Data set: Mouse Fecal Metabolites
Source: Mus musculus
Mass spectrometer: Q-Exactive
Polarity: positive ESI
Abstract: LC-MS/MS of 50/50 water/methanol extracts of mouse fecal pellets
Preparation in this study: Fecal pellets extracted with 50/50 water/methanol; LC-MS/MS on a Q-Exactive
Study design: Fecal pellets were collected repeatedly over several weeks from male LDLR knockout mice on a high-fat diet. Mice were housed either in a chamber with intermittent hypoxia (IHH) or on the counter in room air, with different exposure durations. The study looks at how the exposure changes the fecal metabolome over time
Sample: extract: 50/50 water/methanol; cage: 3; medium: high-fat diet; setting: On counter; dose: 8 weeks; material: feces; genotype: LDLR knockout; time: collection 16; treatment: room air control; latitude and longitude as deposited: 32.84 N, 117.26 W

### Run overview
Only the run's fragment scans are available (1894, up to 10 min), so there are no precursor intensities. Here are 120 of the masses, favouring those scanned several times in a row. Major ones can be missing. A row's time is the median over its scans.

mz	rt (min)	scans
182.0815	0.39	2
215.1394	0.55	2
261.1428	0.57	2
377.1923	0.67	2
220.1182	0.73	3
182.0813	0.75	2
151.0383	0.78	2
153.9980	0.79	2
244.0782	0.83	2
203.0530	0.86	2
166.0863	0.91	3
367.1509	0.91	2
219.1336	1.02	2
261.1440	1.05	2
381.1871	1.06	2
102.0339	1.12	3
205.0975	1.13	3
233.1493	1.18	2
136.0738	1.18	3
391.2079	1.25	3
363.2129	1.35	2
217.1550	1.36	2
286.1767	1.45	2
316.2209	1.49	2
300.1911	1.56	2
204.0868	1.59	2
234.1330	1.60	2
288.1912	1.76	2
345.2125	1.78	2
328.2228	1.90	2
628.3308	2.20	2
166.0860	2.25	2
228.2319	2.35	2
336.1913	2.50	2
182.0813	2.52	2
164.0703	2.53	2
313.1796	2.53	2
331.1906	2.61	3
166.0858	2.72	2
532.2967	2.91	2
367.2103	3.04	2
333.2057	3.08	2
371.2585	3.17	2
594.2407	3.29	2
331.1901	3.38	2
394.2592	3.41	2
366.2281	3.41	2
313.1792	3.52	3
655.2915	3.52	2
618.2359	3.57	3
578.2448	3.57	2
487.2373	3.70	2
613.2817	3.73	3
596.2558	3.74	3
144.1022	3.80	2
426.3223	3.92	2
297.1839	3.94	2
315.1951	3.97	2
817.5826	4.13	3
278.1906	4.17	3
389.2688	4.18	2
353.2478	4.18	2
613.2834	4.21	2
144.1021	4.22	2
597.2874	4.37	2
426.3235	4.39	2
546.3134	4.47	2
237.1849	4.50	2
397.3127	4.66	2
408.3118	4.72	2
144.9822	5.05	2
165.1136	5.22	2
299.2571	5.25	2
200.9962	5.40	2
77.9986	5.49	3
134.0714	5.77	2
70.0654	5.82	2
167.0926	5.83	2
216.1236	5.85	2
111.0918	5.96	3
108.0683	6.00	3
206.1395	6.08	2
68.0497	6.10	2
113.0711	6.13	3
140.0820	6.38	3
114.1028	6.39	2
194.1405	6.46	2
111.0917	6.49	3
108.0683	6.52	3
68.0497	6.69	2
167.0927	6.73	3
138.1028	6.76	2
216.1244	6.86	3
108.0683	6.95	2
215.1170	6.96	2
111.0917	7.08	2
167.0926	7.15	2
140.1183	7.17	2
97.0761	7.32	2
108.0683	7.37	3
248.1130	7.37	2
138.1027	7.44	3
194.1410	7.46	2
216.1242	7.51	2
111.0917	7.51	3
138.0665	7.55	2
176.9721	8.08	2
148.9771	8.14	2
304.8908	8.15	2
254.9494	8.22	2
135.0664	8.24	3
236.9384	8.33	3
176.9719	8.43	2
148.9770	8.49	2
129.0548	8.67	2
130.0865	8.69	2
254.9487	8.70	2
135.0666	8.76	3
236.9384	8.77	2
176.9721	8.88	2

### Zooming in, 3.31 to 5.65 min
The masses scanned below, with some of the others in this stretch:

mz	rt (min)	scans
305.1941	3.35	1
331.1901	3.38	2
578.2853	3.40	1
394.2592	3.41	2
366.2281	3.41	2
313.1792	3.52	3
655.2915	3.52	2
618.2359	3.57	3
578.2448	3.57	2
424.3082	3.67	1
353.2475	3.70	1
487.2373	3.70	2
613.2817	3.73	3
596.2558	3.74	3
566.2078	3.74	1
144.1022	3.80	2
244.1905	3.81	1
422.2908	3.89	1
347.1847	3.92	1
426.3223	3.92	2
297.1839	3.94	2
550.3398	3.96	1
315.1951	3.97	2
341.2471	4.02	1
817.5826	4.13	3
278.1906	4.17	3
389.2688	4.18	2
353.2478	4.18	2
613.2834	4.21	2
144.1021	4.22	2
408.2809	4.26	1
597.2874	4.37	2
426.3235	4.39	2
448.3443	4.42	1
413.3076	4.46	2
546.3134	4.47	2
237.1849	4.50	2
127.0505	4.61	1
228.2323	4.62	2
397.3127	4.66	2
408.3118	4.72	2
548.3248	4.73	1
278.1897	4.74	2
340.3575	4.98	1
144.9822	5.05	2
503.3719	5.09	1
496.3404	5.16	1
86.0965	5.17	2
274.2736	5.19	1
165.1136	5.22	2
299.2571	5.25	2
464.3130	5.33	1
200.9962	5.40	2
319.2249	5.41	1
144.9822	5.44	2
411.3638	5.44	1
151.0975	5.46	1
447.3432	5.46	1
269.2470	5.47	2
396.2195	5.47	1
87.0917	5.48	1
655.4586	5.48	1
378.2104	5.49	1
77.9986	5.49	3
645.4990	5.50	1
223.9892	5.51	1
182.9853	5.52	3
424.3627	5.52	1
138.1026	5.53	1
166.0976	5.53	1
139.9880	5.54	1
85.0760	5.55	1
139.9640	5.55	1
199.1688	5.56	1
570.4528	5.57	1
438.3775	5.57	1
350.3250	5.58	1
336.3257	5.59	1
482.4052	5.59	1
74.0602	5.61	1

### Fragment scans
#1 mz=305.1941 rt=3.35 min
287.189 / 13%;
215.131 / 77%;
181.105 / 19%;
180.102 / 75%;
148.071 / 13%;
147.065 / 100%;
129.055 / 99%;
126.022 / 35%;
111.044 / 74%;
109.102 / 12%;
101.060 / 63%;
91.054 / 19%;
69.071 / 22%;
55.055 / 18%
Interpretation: Ion formula probably C15H29O6+. A better scan would help confirm this. (p = 0.61).
Peak assignments: m/z 147.065 C6H11O4+ | m/z 129.055 C6H9O3+ | m/z 111.044 C6H7O2+ | m/z 109.102 C8H13+ | m/z 101.060 C5H9O2+ | m/z 91.054 C7H7+ | m/z 69.071 C5H9+ | m/z 55.055 C4H7+

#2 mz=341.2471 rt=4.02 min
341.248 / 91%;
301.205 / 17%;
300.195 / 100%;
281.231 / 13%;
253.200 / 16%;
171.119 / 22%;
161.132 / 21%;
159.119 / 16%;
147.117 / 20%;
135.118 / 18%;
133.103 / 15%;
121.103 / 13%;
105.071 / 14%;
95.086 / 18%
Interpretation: The ion is C23H33O2+. Another ion of the same compound would help confirm this. Much of the strong signal is not assigned to this ion.

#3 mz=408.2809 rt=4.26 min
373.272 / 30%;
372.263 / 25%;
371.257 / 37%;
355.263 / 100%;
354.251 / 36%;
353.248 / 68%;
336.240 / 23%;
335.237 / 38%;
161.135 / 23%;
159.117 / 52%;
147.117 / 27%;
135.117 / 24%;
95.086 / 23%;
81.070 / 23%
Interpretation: Ion formula probably C24H39O5+. The selected precursor is its M+1 isotope peak.

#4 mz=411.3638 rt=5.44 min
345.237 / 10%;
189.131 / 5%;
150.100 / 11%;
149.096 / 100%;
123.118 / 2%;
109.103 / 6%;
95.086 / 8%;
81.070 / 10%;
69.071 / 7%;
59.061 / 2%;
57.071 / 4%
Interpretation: Ranked ion formulas (unconfirmed): C29H47O+ 0.69. Assuming C29H47O+: assigned ions: 149.096 C10H13O+, 95.086 C7H11+, 81.070 C6H9+, 69.071 C5H9+.

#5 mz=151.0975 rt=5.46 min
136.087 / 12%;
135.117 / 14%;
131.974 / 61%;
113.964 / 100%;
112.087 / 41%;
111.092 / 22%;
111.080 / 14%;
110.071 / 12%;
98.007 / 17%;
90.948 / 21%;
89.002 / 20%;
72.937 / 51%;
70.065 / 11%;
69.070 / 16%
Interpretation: The ion is C7H11N4+. A better scan would help confirm this. Much of the strong signal is not assigned to this ion.

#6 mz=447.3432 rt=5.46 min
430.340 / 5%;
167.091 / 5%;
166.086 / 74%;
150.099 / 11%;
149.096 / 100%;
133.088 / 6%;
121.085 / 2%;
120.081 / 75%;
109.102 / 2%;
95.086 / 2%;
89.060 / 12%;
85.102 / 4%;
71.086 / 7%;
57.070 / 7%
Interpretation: Ranked ion formulas (unconfirmed): C23H47N2O6+ 0.55. Assuming C23H47N2O6+: assigned product ions: 166.086 C9H12NO2+, 149.096 C10H13O+, 120.081 C8H10N+, 85.102 C6H13+, 71.086 C5H11+, 57.070 C4H9+.

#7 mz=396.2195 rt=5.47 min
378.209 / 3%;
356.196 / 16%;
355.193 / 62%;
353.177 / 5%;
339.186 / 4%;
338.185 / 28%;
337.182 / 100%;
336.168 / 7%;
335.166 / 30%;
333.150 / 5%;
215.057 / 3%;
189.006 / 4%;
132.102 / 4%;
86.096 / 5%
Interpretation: Fragments with one fitting formula: 86.096 C5H12N+. Ranked ion formulas (unconfirmed): C24H30NO4+ 0.45; C21H34NO4S+ 0.27.

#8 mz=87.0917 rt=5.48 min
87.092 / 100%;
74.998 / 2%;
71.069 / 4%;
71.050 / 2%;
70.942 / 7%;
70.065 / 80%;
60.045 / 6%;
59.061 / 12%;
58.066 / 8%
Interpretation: [M+H]+ of C4H10N2; best candidate, uncertain: Piperazine, C1CNCCN1. (p = 0.70).
Possible structures for C4H10N2 [M+H]+ (probability): Piperazine, C1CNCCN1, p=70% | pyrrolidin-3-amine, NC1CCNC1, p=4% | not listed, p=26%
Peak assignments: m/z 87.092 C4H11N2+ (precursor) | m/z 70.065 C4H8N+ (loss of NH3) | m/z 59.061 C2H7N2+ (loss of C2H4) | m/z 58.066 C3H8N+ (loss of CH3N)

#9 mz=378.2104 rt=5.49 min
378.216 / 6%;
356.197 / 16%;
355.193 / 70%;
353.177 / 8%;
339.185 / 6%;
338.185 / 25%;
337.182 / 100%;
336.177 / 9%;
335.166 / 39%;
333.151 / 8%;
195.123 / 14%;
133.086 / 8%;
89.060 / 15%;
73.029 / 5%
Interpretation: Ion formula probably C17H32NO8+. This spectrum alone may not be enough to confirm it. Much of the strong signal is not assigned to this ion.

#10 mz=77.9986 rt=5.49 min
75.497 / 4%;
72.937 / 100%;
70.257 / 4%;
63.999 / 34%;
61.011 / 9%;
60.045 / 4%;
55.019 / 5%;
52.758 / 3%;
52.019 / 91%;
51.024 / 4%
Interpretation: Reads as inorganic or metal-containing ion. A better scan would help confirm this. (p = 0.76)

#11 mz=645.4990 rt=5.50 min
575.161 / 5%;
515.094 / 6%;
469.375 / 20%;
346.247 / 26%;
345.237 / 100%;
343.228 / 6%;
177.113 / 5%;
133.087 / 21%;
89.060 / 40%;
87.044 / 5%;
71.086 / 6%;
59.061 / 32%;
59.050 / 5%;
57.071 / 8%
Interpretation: Fragments with one fitting formula: 89.060 C4H9O2+, 71.086 C5H11+, 59.061 C2H7N2+, 59.050 C3H7O+, 57.071 C4H9+.

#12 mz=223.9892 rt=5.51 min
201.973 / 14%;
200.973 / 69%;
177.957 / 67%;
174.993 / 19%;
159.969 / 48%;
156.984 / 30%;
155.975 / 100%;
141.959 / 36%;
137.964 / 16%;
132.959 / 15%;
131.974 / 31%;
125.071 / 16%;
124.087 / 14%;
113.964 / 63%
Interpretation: Reads as inorganic or metal-containing ion. (p = 0.80)

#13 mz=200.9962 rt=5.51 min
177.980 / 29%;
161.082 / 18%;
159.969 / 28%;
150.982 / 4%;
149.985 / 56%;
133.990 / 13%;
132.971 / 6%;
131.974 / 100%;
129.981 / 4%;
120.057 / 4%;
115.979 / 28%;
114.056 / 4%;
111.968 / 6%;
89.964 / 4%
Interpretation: Reads as inorganic or metal-containing ion. (p = 0.80)

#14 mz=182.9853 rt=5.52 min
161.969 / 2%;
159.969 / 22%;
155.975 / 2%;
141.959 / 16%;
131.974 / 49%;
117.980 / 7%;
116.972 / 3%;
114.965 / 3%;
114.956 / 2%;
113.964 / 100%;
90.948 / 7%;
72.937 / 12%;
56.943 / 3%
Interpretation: Reads as inorganic or metal-containing ion. (p = 0.80)

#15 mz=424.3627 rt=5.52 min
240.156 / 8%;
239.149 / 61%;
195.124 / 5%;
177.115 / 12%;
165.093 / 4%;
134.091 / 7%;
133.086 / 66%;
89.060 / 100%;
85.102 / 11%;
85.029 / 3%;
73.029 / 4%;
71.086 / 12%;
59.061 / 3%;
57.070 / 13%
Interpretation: Likely Laureth-5, CCCCCCCCCCCCOCCOCCOCCOCCOCCO or a close isomer (C22H46O6, [M+NH4]+). (p = 0.77). Class: Organooxygen compounds.
Possible structures for C22H46O6 [M+NH4]+ (probability): Laureth-5, CCCCCCCCCCCCOCCOCCOCCOCCOCCO, p=48% | CCCCCCCCCCC(C)OCCOCCOCCOCCOCCO, p=17% | CCCCCCCCCC(CC)OCCOCCOCCOCCOCCO, p=9% | CCCCCCCC(CCCC)OCCOCCOCCOCCOCCO, p=4% | not listed, p=22%
Peak assignments: m/z 239.149 C10H23O6+ | m/z 195.124 C8H19O5+ | m/z 85.102 C6H13+ | m/z 71.086 C5H11+ | m/z 57.070 C4H9+

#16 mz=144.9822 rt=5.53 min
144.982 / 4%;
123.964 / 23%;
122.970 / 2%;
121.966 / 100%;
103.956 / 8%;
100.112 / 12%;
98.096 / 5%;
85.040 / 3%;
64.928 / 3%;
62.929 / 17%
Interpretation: Reads as inorganic or metal-containing ion. (p = 0.80)

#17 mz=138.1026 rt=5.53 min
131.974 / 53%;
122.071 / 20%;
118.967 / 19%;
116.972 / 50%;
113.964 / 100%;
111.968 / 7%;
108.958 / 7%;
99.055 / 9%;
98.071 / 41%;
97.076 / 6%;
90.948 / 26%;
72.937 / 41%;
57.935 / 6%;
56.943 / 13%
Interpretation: Ion formula probably C7H12N3+. Much of the strong signal is not assigned to this ion.

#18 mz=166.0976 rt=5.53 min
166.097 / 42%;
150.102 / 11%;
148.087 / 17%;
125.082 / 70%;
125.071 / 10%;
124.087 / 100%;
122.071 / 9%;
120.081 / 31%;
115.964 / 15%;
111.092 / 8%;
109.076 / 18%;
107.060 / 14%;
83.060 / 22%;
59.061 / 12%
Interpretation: C8H12N3O+; most likely C8H11N3O as [M+H]+. No structure assigned. (p = 0.85).
Possible structures for C8H11N3O [M+H]+ (probability): N-(2,5-dimethylpyrimidin-4-yl)acetamide, CC(=O)Nc1nc(C)ncc1C (in silico), p=9% | CC(=O)Nc1cnc(C)nc1C (in silico), p=4% | CC(=O)Nc1nc(C)cnc1C (in silico), p=4% | not listed, p=83%
Peak assignments: m/z 166.097 C8H12N3O+ (precursor) | m/z 148.087 C8H10N3+ (loss of H2O) | m/z 125.071 C6H9N2O+ (loss of C2H3N) | m/z 124.087 C6H10N3+ (loss of C2H2O) | m/z 122.071 C6H8N3+ (loss of C2H4O) | m/z 111.092 C6H11N2+ (loss of C2HNO) | m/z 109.076 C6H9N2+ (loss of C2H3NO) | m/z 107.060 C6H7N2+ (loss of C2H5NO) | m/z 83.060 C4H7N2+ (loss of C4H5NO) | m/z 59.061 C2H7N2+

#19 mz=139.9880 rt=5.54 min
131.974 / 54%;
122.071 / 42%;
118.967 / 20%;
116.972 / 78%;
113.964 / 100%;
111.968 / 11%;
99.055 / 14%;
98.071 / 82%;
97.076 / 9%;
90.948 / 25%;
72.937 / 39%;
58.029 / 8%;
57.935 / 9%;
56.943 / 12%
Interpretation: Reads as inorganic or metal-containing ion. A better scan would help confirm this. (p = 0.75)

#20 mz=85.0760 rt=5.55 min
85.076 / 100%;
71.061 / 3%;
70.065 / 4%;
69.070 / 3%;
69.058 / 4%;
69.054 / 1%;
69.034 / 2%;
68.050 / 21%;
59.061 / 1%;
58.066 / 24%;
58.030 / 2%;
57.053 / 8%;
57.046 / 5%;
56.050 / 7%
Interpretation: C4H9N2+; most likely C4H8N2 as [M+H]+. No structure assigned. (p = 0.86).
Peak assignments: m/z 85.076 C4H9N2+ (precursor) | m/z 71.061 C3H7N2+ (loss of CH2) | m/z 68.050 C4H6N+ (loss of NH3) | m/z 59.061 C2H7N2+ (loss of C2H2) | m/z 58.066 C3H8N+ (loss of HCN) | m/z 57.046 C2H5N2+ (loss of C2H4) | m/z 56.050 C3H6N+ (loss of CH3N)

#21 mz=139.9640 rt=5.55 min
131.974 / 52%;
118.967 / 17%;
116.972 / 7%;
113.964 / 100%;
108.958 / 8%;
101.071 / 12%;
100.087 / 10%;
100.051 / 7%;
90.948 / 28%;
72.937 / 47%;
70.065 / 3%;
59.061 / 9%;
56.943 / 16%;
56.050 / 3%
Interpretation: Reads as inorganic or metal-containing ion. (p = 0.80)

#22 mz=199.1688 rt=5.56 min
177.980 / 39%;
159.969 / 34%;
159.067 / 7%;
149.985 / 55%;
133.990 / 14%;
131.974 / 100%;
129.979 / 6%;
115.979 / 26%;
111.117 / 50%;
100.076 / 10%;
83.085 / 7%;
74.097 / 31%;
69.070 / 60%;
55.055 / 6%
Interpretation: C12H23O2+; most likely C12H22O2 as [M+H]+. No structure assigned. Much of the strong signal is not assigned to this ion.

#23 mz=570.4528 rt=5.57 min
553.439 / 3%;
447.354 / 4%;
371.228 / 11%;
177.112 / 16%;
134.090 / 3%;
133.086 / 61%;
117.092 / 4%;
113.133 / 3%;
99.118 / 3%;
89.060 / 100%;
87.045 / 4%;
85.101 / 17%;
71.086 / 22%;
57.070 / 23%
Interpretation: C29H64NO9+; most likely C29H60O9 as [M+NH4]+. No structure assigned. (p = 0.99). Class: Organooxygen compounds.
Possible structures for C29H60O9 [M+NH4]+ (probability): CCCCCCCCCCCCCOCCOCCOCCOCCOCCOCCOCCOCCO, p=22% | CCCCCCCCCCCC(C)OCCOCCOCCOCCOCCOCCOCCOCCO, p=15% | not listed, p=63%
Peak assignments: m/z 371.228 C16H35O9+ | m/z 177.112 C8H17O4+ | m/z 133.086 C6H13O3+ | m/z 89.060 C4H9O2+ | m/z 87.045 C4H7O2+ | m/z 85.101 C6H13+ | m/z 71.086 C5H11+ | m/z 57.070 C4H9+

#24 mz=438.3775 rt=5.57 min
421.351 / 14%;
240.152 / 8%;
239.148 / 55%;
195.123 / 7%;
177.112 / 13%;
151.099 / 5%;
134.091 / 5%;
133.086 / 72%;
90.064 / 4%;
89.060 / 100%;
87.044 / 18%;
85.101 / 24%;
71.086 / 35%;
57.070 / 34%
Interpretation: C23H52NO6+; most likely C23H48O6 as [M+NH4]+. No structure assigned. (p = 0.89). Class: Organooxygen compounds.
Peak assignments: m/z 421.351 C23H49O6+ (loss of NH3) | m/z 239.148 C10H23O6+ | m/z 195.123 C8H19O5+ | m/z 87.044 C4H7O2+ | m/z 85.101 C6H13+ | m/z 71.086 C5H11+ | m/z 57.070 C4H9+

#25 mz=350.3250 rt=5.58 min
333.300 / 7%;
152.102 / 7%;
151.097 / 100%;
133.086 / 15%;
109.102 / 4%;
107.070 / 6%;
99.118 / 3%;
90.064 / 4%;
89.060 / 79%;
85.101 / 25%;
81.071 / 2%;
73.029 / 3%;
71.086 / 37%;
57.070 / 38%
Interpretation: Tentatively 2-[2-(2-tridecoxyethoxy)ethoxy]ethanol, CCCCCCCCCCCCCOCCOCCOCCO or a related isomer (C19H40O4, [M+NH4]+). (p = 0.59).
Peak assignments: m/z 333.300 C19H41O4+ (loss of NH3) | m/z 151.097 C6H15O4+ | m/z 107.070 C4H11O3+ | m/z 85.101 C6H13+ | m/z 71.086 C5H11+ | m/z 57.070 C4H9+

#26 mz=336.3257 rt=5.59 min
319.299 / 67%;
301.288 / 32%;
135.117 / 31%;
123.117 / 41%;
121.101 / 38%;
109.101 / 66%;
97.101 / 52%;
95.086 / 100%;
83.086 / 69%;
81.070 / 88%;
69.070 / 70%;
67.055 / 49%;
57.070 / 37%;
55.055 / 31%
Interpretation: Tentatively the lipid FA 22:2 amide (C22H41NO, [M+H]+). (p = 0.61).
Peak assignments: m/z 319.299 C22H39O+ (loss of NH3) | m/z 301.288 C22H37+ (loss of H2O + NH3) | m/z 135.117 C10H15+ | m/z 123.117 C9H15+ | m/z 121.101 C9H13+ | m/z 109.101 C8H13+ | m/z 97.101 C7H13+ | m/z 95.086 C7H11+ | m/z 83.086 C6H11+ | m/z 81.070 C6H9+ | m/z 69.070 C5H9+ | m/z 67.055 C5H7+ | m/z 57.070 C4H9+ | m/z 55.055 C4H7+

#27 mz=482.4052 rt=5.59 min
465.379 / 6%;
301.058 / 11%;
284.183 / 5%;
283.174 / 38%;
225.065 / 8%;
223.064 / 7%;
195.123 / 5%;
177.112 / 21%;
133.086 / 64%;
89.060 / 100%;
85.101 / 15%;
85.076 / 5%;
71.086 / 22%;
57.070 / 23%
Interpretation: C25H56NO7+; most likely C25H52O7 as [M+NH4]+. No structure assigned. (p = 0.86). Class: Organooxygen compounds.
Possible structures for C25H52O7 [M+NH4]+ (probability): CCCCCCCCCCCCCOCCOCCOCCOCCOCCOCCO, p=28% | CCCCCCCCCCCC(C)OCCOCCOCCOCCOCCOCCO (in silico), p=6% | not listed, p=66%
Peak assignments: m/z 465.379 C25H53O7+ (loss of NH3) | m/z 283.174 C12H27O7+ | m/z 195.123 C8H19O5+ | m/z 85.101 C6H13+ | m/z 71.086 C5H11+ | m/z 57.070 C4H9+

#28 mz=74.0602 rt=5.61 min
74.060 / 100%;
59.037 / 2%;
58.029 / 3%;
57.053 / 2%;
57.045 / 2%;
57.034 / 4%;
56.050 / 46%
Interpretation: C3H8NO+; most likely C3H7NO as [M+H]+. No structure assigned. (p = 0.96).
Possible structures for C3H7NO [M+H]+ (probability): Aminoacetone, CC(=O)CN, p=42% | Acetone oxime, CC(C)=NO, p=6% | N-Methylacetamide, CNC(C)=O, p=3% | 3-Aminopropanal, NCCC=O, p=3% | not listed, p=46%
Peak assignments: m/z 74.060 C3H8NO+ (precursor) | m/z 58.029 C2H4NO+ (loss of CH4) | m/z 57.034 C3H5O+ (loss of NH3) | m/z 56.050 C3H6N+ (loss of H2O)

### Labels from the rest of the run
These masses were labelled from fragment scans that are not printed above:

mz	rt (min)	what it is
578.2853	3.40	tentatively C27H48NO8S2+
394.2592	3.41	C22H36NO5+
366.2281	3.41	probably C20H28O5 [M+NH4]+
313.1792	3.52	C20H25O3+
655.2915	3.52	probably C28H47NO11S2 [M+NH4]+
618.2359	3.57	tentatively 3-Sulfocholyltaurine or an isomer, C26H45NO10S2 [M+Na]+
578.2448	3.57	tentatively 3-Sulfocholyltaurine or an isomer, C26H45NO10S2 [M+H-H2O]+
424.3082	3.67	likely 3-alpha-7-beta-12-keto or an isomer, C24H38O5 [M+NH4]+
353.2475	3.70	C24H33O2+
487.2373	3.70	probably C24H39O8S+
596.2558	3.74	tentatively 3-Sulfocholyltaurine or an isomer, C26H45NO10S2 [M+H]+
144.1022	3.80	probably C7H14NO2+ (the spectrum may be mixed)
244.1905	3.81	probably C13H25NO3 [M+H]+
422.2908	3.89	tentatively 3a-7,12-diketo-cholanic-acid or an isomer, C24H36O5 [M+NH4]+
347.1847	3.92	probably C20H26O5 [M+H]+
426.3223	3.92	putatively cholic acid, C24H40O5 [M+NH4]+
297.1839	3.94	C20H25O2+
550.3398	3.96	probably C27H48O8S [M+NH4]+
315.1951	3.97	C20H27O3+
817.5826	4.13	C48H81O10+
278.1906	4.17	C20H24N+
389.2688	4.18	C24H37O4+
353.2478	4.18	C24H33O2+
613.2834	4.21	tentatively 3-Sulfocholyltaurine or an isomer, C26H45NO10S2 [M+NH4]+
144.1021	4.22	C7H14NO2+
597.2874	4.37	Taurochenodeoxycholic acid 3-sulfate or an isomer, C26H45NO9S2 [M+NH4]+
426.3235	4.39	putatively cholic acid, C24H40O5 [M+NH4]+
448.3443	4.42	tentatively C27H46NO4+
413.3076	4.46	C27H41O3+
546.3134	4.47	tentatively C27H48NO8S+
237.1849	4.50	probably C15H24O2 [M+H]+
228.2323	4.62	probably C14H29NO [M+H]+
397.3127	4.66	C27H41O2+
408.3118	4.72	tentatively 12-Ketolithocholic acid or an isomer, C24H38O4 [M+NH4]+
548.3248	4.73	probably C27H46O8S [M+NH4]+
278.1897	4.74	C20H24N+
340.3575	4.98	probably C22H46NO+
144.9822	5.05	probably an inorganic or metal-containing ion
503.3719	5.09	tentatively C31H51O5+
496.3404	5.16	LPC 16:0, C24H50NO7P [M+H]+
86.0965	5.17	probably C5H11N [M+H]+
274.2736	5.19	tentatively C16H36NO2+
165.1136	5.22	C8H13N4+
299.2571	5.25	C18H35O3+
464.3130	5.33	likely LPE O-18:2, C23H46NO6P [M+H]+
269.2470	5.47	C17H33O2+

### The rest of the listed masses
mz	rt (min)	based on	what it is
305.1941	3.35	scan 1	tentatively C15H29O6+
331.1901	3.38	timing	probably [M+H-H2O]+ of the molecule that gives 366.2281 (C20H28O5)
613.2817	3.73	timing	probably [M+NH4]+ of the molecule that gives 596.2558 (tentatively 3-Sulfocholyltaurine or an isomer)
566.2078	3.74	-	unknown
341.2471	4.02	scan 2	probably C23H33O2+ (the spectrum may be mixed)
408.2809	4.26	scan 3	perhaps an isotope peak of C24H39O5+
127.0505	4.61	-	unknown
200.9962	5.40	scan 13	probably an inorganic or metal-containing ion
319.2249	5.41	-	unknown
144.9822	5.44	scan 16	probably an inorganic or metal-containing ion
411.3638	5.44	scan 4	unknown
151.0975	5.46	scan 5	probably C7H11N4+ (the spectrum may be mixed)
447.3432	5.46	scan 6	unknown
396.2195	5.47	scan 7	unknown
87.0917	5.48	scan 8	tentatively Piperazine, C4H10N2 [M+H]+
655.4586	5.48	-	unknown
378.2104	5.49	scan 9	tentatively C17H32NO8+ (the spectrum may be mixed)
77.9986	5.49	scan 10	probably an inorganic or metal-containing ion
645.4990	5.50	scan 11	unknown
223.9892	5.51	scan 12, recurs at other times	probably an inorganic or metal-containing ion (perhaps background, or a peak's tail)
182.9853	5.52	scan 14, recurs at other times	probably an inorganic or metal-containing ion (perhaps background, or a peak's tail)
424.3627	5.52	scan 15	likely Laureth-5 or an isomer, C22H46O6 [M+NH4]+, usually a lab contaminant
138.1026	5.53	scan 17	tentatively C7H12N3+ (the spectrum may be mixed)
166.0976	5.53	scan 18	probably C8H11N3O [M+H]+
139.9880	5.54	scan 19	probably an inorganic or metal-containing ion
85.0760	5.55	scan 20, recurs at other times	probably C4H8N2 [M+H]+ (perhaps background, or a peak's tail)
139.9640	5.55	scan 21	probably an inorganic or metal-containing ion
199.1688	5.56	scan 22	probably C12H22O2 [M+H]+ (the spectrum may be mixed)
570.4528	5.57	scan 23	probably C29H60O9 [M+NH4]+
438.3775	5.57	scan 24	probably C23H48O6 [M+NH4]+, in a PEG-type series, so probably a contaminant
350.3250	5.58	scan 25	tentatively 2-[2-(2-tridecoxyethoxy)ethoxy]ethanol or an isomer, C19H40O4 [M+NH4]+, usually a lab contaminant
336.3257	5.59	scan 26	tentatively FA 22:2 amide, C22H41NO [M+H]+, usually a lab contaminant
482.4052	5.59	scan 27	probably C25H52O7 [M+NH4]+, in a PEG-type series, so probably a contaminant
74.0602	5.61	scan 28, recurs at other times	probably C3H7NO [M+H]+ (perhaps background, or a peak's tail)

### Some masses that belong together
- At 3.41 min, 2 masses probably come from one molecule, C20H28O5: 366.2281 [M+NH4]+ and 331.1901 [M+H-H2O]+.
- At 3.74 min, 2 masses probably come from one molecule, tentatively 3-Sulfocholyltaurine or an isomer (C26H45NO10S2): 596.2558 [M+H]+ and 613.2817 [M+NH4]+.